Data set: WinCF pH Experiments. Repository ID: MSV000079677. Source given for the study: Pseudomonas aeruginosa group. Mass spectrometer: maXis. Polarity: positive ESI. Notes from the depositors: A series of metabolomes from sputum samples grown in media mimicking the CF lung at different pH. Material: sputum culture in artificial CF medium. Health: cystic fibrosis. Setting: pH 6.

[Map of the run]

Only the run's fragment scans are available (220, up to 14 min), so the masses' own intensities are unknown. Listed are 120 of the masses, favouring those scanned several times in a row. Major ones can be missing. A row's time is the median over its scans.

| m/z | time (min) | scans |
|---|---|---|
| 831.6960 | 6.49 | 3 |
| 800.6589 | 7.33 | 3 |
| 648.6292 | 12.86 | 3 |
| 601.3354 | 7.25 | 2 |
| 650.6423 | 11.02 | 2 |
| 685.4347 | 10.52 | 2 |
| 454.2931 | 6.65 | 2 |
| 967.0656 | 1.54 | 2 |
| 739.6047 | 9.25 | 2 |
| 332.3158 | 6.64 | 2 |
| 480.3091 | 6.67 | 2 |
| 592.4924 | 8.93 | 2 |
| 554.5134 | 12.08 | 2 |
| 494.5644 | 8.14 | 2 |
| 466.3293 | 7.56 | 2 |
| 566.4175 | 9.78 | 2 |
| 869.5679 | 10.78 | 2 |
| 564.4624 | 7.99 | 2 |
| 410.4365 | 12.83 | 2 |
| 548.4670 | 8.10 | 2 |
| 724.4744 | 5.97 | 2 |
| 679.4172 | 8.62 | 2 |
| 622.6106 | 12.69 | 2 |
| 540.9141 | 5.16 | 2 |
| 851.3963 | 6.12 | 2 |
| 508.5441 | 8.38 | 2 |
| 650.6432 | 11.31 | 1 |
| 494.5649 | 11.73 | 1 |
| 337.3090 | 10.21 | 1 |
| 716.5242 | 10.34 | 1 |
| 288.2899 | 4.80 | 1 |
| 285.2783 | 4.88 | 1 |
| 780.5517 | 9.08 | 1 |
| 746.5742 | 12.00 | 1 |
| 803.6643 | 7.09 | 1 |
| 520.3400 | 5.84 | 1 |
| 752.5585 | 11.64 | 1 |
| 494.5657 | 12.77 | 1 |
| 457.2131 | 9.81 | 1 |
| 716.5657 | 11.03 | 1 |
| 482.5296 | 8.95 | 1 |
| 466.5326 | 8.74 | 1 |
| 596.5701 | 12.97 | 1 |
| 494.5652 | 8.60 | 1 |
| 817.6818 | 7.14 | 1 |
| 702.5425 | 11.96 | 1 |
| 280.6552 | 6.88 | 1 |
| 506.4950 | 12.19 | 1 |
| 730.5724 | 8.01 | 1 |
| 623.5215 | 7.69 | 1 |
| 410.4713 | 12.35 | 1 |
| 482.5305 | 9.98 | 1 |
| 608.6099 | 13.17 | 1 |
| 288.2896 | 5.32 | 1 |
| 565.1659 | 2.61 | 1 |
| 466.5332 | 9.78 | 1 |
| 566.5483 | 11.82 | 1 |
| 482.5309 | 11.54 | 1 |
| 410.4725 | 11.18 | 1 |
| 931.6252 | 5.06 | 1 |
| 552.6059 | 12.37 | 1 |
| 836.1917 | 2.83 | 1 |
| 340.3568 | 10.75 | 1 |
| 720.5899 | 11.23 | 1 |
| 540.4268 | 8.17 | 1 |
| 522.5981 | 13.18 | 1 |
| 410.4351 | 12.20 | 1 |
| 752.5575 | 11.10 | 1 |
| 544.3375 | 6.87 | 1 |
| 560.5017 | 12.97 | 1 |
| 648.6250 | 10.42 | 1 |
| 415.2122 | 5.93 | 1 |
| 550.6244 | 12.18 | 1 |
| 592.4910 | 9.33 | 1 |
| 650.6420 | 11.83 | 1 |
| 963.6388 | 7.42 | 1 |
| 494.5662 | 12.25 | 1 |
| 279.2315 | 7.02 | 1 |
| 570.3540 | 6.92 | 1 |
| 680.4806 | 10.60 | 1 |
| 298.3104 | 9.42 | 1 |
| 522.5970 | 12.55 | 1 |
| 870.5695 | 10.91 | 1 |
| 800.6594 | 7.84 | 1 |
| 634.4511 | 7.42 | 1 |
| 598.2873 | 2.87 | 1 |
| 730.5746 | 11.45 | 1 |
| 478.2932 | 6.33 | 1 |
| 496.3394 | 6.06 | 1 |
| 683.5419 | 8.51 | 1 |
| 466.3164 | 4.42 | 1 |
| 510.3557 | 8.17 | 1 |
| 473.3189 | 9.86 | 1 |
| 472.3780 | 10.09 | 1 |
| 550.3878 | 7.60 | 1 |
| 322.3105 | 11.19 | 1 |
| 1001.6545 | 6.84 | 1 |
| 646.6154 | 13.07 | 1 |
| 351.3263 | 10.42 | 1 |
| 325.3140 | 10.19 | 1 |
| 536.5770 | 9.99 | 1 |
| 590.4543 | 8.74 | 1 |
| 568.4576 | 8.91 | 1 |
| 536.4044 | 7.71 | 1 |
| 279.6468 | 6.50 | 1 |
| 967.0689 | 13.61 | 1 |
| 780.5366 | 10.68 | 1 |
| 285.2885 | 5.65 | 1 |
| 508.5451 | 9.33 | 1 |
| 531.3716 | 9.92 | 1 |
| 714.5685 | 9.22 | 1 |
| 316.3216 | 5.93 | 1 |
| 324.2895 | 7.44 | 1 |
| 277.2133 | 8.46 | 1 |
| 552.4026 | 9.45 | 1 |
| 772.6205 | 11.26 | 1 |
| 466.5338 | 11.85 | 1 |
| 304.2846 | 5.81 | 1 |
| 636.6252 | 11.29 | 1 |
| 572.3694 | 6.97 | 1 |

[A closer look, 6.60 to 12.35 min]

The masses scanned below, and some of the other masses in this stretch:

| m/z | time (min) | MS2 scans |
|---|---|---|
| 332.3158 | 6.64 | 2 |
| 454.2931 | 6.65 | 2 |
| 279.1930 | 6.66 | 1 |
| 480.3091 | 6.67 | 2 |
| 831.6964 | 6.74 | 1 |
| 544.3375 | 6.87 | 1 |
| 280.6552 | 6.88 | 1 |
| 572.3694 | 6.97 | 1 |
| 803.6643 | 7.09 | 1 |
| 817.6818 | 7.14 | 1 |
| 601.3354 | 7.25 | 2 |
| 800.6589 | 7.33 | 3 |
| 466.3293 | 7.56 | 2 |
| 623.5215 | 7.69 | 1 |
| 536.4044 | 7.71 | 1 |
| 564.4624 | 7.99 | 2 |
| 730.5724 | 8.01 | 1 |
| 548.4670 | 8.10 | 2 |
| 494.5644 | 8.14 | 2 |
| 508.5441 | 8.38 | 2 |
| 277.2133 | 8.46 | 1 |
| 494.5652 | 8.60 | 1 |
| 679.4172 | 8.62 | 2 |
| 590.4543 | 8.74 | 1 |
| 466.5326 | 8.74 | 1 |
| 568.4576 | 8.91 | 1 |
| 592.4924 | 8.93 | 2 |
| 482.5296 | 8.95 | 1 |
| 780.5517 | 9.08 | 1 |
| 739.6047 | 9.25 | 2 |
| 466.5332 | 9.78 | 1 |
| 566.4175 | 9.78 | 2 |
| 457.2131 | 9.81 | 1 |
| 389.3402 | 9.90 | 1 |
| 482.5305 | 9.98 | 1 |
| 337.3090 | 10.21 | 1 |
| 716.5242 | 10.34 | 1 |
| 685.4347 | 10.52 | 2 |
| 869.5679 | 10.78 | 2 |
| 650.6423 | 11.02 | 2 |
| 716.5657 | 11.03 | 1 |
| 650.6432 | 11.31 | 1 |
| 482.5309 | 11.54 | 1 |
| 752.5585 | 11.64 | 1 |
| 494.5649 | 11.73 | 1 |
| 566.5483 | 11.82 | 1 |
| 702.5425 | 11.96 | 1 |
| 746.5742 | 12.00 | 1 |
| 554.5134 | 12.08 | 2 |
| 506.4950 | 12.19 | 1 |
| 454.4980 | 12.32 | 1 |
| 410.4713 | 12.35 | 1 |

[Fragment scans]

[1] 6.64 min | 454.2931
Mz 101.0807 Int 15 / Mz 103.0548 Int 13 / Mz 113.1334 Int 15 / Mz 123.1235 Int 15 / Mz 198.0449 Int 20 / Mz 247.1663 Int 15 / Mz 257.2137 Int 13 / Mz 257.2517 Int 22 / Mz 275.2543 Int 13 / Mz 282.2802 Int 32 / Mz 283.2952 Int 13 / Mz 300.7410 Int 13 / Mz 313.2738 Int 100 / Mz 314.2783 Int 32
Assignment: Tentative composition C21H45NO7P+.

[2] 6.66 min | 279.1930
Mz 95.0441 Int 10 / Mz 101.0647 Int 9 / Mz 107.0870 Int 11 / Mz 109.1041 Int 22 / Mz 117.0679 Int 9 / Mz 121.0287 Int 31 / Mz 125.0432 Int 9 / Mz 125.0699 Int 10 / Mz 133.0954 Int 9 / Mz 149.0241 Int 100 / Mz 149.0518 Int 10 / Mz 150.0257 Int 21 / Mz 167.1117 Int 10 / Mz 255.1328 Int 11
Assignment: No confident match or formula.

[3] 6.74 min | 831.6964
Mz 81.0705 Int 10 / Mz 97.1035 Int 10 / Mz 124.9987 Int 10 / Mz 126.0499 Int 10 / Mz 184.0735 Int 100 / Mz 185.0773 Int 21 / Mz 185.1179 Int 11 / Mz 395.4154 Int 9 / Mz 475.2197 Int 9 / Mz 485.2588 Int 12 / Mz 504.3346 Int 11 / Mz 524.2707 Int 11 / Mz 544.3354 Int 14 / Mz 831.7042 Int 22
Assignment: Tentative composition C47H96N2O7P+.
Assigned peaks:
  81.0705 = C6H9+
  185.1179 = C10H17O3+

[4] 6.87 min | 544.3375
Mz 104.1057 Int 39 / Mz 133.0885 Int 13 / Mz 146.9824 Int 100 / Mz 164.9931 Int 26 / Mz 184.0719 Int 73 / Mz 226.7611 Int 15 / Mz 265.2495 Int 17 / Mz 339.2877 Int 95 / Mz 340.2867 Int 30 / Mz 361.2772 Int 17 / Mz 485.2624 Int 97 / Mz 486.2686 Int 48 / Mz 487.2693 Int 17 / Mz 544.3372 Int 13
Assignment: C26H52NNaO7P+; most likely C26H52NO7P as [M+Na]+. No structure assigned. Class: Glycerophospholipids. This scan alone may not settle the call.
Assigned peaks:
  146.9824 = C2H5NaO4P+
  164.9931 = C2H7NaO5P+
  265.2495 = C16H34NaO+
  485.2624 = C23H43NaO7P+
  544.3372 = precursor

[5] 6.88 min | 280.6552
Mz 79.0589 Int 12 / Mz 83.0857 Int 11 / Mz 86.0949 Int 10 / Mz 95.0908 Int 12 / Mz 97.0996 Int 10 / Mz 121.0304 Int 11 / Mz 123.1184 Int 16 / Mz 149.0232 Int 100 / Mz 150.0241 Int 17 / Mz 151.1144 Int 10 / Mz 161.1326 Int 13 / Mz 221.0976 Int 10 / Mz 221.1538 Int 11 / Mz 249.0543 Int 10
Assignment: Unassigned.

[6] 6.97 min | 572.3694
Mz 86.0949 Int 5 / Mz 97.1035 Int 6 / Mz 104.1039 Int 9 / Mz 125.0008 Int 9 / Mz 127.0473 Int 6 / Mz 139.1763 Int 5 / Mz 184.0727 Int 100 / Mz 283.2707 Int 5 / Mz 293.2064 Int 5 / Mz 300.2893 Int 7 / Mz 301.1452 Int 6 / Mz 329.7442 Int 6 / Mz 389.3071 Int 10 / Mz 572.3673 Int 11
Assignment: Likely the lipid LPC 22:4 (C30H54NO7P, [M+H]+).
Assigned peaks:
  300.2893 = C18H38NO2+
  572.3673 = precursor

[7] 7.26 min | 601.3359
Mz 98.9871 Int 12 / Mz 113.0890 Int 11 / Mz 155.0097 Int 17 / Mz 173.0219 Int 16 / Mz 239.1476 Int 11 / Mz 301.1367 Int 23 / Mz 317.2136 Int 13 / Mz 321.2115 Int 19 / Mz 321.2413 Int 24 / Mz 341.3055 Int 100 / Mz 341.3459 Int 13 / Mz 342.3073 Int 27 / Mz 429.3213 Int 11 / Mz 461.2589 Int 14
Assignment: A weak lead: LPI 18:0, C27H53O12P, [M+H]+.
Assigned peaks:
  155.0097 = C3H8O5P+
  173.0219 = C3H10O6P+
  239.1476 = C10H23O6+
  321.2413 = C20H33O3+
  341.3055 = C21H41O3+
  429.3213 = C24H45O6+

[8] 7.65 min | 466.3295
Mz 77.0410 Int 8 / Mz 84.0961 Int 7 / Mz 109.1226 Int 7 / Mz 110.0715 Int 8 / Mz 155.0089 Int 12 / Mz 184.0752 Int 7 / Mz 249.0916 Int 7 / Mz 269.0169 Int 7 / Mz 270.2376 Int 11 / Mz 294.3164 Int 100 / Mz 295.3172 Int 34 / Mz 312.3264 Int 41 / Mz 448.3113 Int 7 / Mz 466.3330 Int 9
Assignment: Likely the lipid LPE O-18:1 (C23H48NO6P, [M+H]+).
Assigned peaks:
  294.3164 = C20H40N+
  312.3264 = C20H42NO+
  466.3330 = precursor

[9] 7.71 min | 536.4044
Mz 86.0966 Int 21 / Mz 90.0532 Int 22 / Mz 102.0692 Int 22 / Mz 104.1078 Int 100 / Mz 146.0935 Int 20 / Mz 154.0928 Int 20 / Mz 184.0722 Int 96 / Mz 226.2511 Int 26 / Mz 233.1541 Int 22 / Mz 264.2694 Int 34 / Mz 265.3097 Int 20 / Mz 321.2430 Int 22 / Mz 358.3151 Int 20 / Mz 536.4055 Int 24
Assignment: Tentative composition C28H59NO6P+. This scan alone may not settle the call.

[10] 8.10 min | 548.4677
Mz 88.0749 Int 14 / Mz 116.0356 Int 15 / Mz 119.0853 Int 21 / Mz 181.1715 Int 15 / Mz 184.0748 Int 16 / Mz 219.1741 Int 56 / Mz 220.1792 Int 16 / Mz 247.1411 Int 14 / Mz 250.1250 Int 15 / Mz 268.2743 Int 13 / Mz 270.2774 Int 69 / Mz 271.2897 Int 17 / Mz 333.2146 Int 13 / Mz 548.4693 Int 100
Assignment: Low-mass fragments fit 119.0853 C9H11+, 88.0749 C4H10NO+.

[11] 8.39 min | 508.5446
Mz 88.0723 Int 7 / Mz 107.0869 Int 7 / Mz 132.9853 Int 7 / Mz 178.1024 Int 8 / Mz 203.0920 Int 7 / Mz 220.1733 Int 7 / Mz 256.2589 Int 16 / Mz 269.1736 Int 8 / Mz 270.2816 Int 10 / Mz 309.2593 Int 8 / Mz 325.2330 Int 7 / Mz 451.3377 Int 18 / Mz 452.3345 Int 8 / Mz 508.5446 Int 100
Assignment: Tentative composition C34H70NO+. This scan alone may not settle the call.

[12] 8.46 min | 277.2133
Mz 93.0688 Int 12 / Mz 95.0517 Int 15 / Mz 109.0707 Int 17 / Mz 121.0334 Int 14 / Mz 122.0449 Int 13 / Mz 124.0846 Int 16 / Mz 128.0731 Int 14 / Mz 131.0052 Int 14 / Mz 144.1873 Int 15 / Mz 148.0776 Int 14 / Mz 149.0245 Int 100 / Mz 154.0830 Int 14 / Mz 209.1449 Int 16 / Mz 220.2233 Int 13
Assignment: No annotation.

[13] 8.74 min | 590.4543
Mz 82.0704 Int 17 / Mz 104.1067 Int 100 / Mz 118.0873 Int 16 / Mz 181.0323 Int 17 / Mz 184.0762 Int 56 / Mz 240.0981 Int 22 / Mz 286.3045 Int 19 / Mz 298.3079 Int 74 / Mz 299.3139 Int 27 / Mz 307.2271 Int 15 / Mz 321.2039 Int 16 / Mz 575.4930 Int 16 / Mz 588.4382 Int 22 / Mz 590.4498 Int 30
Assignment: Tentative composition C32H65NO6P+.

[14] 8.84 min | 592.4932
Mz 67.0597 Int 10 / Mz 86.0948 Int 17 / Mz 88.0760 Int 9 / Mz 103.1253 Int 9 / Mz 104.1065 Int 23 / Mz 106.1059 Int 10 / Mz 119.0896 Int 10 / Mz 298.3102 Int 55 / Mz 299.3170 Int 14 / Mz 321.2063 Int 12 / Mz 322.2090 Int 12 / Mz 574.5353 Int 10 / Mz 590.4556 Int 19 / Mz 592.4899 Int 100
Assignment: Low-mass fragments fit 104.1065 C5H14NO+, 88.0760 C4H10NO+. Commonly read as 104.1065 (choline), though other structures fit.

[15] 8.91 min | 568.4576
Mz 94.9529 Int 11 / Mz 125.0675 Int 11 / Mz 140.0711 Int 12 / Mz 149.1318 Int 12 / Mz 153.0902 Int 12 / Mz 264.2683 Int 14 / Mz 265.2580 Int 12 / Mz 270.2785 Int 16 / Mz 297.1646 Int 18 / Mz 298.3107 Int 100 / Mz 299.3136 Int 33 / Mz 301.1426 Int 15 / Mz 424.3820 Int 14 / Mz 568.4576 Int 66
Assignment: Tentative composition C33H62NO6+.

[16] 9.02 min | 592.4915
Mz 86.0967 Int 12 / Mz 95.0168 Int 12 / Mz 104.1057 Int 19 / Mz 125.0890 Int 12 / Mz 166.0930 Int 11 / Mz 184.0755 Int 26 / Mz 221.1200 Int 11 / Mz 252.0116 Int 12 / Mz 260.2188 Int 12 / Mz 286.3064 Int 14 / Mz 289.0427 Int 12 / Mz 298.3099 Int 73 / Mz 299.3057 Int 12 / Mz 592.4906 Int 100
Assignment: Low-mass fragments fit 86.0967 C5H12N+.

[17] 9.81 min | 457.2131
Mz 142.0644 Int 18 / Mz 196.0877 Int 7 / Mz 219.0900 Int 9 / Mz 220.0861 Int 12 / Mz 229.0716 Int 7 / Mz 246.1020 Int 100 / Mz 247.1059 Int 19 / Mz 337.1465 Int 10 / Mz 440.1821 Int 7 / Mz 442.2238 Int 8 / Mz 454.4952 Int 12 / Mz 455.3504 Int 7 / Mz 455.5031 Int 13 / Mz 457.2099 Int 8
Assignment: Tentatively Sudan Black B, CC1(C)Nc2cccc3c(N=Nc4ccc(N=Nc5ccccc5)c5ccccc45)ccc(c23)N1 (C29H24N6, [M+H]+).
Assigned peaks:
  142.0644 = C10H8N+
  196.0877 = C12H10N3+
  219.0900 = C15H11N2+
  220.0861 = C14H10N3+
  246.1020 = C16H12N3+
  337.1465 = C22H17N4+
  457.2099 = precursor
Chance of each structure for C29H24N6 [M+H]+:
  Sudan Black B, CC1(C)Nc2cccc3c(N=Nc4ccc(N=Nc5ccccc5)c5ccccc45)ccc(c23)N1 61%
  something else 39%

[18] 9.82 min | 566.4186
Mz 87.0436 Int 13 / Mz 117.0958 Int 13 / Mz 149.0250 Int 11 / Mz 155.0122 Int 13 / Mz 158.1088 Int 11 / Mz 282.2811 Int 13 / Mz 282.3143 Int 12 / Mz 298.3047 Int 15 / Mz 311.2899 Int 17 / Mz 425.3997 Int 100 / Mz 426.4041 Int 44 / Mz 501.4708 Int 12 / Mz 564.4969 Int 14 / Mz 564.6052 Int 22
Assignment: Tentative composition C29H61NO7P+. Class: Glycerophospholipids.
Assigned peaks:
  87.0436 = C4H7O2+
  282.3143 = C19H40N+
  425.3997 = C27H53O3+

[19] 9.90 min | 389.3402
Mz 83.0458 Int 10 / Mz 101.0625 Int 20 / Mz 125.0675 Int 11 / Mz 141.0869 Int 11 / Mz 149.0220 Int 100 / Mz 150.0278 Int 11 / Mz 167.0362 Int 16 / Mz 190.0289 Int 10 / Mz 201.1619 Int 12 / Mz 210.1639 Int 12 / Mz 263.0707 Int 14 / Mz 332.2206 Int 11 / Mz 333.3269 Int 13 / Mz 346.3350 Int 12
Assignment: Tentative composition C24H46NaO2+. This ion alone may not settle the call. Much of the strong signal is not assigned to this ion.

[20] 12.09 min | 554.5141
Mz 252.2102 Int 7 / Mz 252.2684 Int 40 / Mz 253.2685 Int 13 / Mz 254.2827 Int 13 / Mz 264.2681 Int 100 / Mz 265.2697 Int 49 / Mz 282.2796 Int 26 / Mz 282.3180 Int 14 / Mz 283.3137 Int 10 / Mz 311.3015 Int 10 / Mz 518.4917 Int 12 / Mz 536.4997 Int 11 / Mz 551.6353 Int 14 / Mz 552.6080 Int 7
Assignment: Likely the lipid Cer 34:1;O3 (C34H67NO4, [M+H]+).
Assigned peaks:
  252.2684 = C17H34N+
  254.2827 = C17H36N+
  264.2681 = C18H34N+
  282.2796 = C18H36NO+
  518.4917 = C34H64NO2+
  536.4997 = C34H66NO3+

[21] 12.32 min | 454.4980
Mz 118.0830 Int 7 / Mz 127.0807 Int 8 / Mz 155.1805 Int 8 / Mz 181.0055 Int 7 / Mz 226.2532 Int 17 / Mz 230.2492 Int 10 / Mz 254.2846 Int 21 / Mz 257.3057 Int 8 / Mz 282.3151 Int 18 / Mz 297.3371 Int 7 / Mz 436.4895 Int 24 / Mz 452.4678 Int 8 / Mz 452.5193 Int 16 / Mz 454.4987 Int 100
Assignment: Tentative composition C30H64NO+.

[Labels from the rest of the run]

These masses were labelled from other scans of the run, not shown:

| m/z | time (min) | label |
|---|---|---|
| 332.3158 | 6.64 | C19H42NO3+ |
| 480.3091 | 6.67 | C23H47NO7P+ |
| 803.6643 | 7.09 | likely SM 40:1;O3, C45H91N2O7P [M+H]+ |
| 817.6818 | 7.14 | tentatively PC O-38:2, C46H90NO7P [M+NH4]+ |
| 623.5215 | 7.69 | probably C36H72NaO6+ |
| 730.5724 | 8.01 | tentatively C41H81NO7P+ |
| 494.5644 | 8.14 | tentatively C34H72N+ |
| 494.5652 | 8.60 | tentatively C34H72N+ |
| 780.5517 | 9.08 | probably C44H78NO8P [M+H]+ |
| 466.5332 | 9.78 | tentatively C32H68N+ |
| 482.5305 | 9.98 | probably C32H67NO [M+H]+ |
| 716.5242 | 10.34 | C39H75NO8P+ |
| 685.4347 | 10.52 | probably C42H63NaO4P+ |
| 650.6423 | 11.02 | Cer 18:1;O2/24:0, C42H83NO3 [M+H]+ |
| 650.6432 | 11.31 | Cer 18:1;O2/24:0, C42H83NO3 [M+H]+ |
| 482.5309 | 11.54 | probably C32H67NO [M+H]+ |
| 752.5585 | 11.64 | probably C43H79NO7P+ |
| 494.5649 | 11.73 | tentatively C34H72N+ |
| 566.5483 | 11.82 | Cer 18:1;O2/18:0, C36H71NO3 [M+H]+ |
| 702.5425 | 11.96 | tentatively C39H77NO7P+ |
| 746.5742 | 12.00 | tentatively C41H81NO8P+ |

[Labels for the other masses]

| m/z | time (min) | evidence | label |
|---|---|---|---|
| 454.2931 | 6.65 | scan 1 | tentatively C21H45NO7P+ |
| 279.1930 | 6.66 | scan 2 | no label |
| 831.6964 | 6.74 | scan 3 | tentatively C47H96N2O7P+ |
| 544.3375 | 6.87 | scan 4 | probably C26H52NO7P [M+Na]+ |
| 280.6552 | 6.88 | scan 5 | no label |
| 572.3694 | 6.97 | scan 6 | likely LPC 22:4, C30H54NO7P [M+H]+ |
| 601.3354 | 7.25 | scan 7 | tentatively LPI 18:0, C27H53O12P [M+H]+ |
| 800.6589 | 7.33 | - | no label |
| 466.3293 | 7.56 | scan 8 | likely LPE O-18:1, C23H48NO6P [M+H]+ |
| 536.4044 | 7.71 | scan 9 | tentatively C28H59NO6P+ |
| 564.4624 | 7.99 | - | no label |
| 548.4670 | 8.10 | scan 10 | no label |
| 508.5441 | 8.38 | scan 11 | tentatively C34H70NO+ |
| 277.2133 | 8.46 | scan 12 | no label |
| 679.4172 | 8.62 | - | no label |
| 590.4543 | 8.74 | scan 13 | tentatively C32H65NO6P+ |
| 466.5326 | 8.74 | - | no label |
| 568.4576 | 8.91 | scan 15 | tentatively C33H62NO6+ |
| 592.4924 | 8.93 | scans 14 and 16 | no label |
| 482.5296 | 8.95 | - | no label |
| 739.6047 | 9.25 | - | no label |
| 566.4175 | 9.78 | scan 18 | tentatively C29H61NO7P+ |
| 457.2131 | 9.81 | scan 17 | tentatively Sudan Black B, C29H24N6 [M+H]+, usually a lab contaminant |
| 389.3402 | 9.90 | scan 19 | tentatively C24H46NaO2+ (the spectrum may be mixed) |
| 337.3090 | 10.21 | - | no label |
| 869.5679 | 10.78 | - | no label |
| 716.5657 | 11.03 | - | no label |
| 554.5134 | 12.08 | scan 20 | likely Cer 34:1;O3, C34H67NO4 [M+H]+ |
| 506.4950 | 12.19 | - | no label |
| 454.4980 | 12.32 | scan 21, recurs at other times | tentatively C30H64NO+ (perhaps background, or a peak's tail) |
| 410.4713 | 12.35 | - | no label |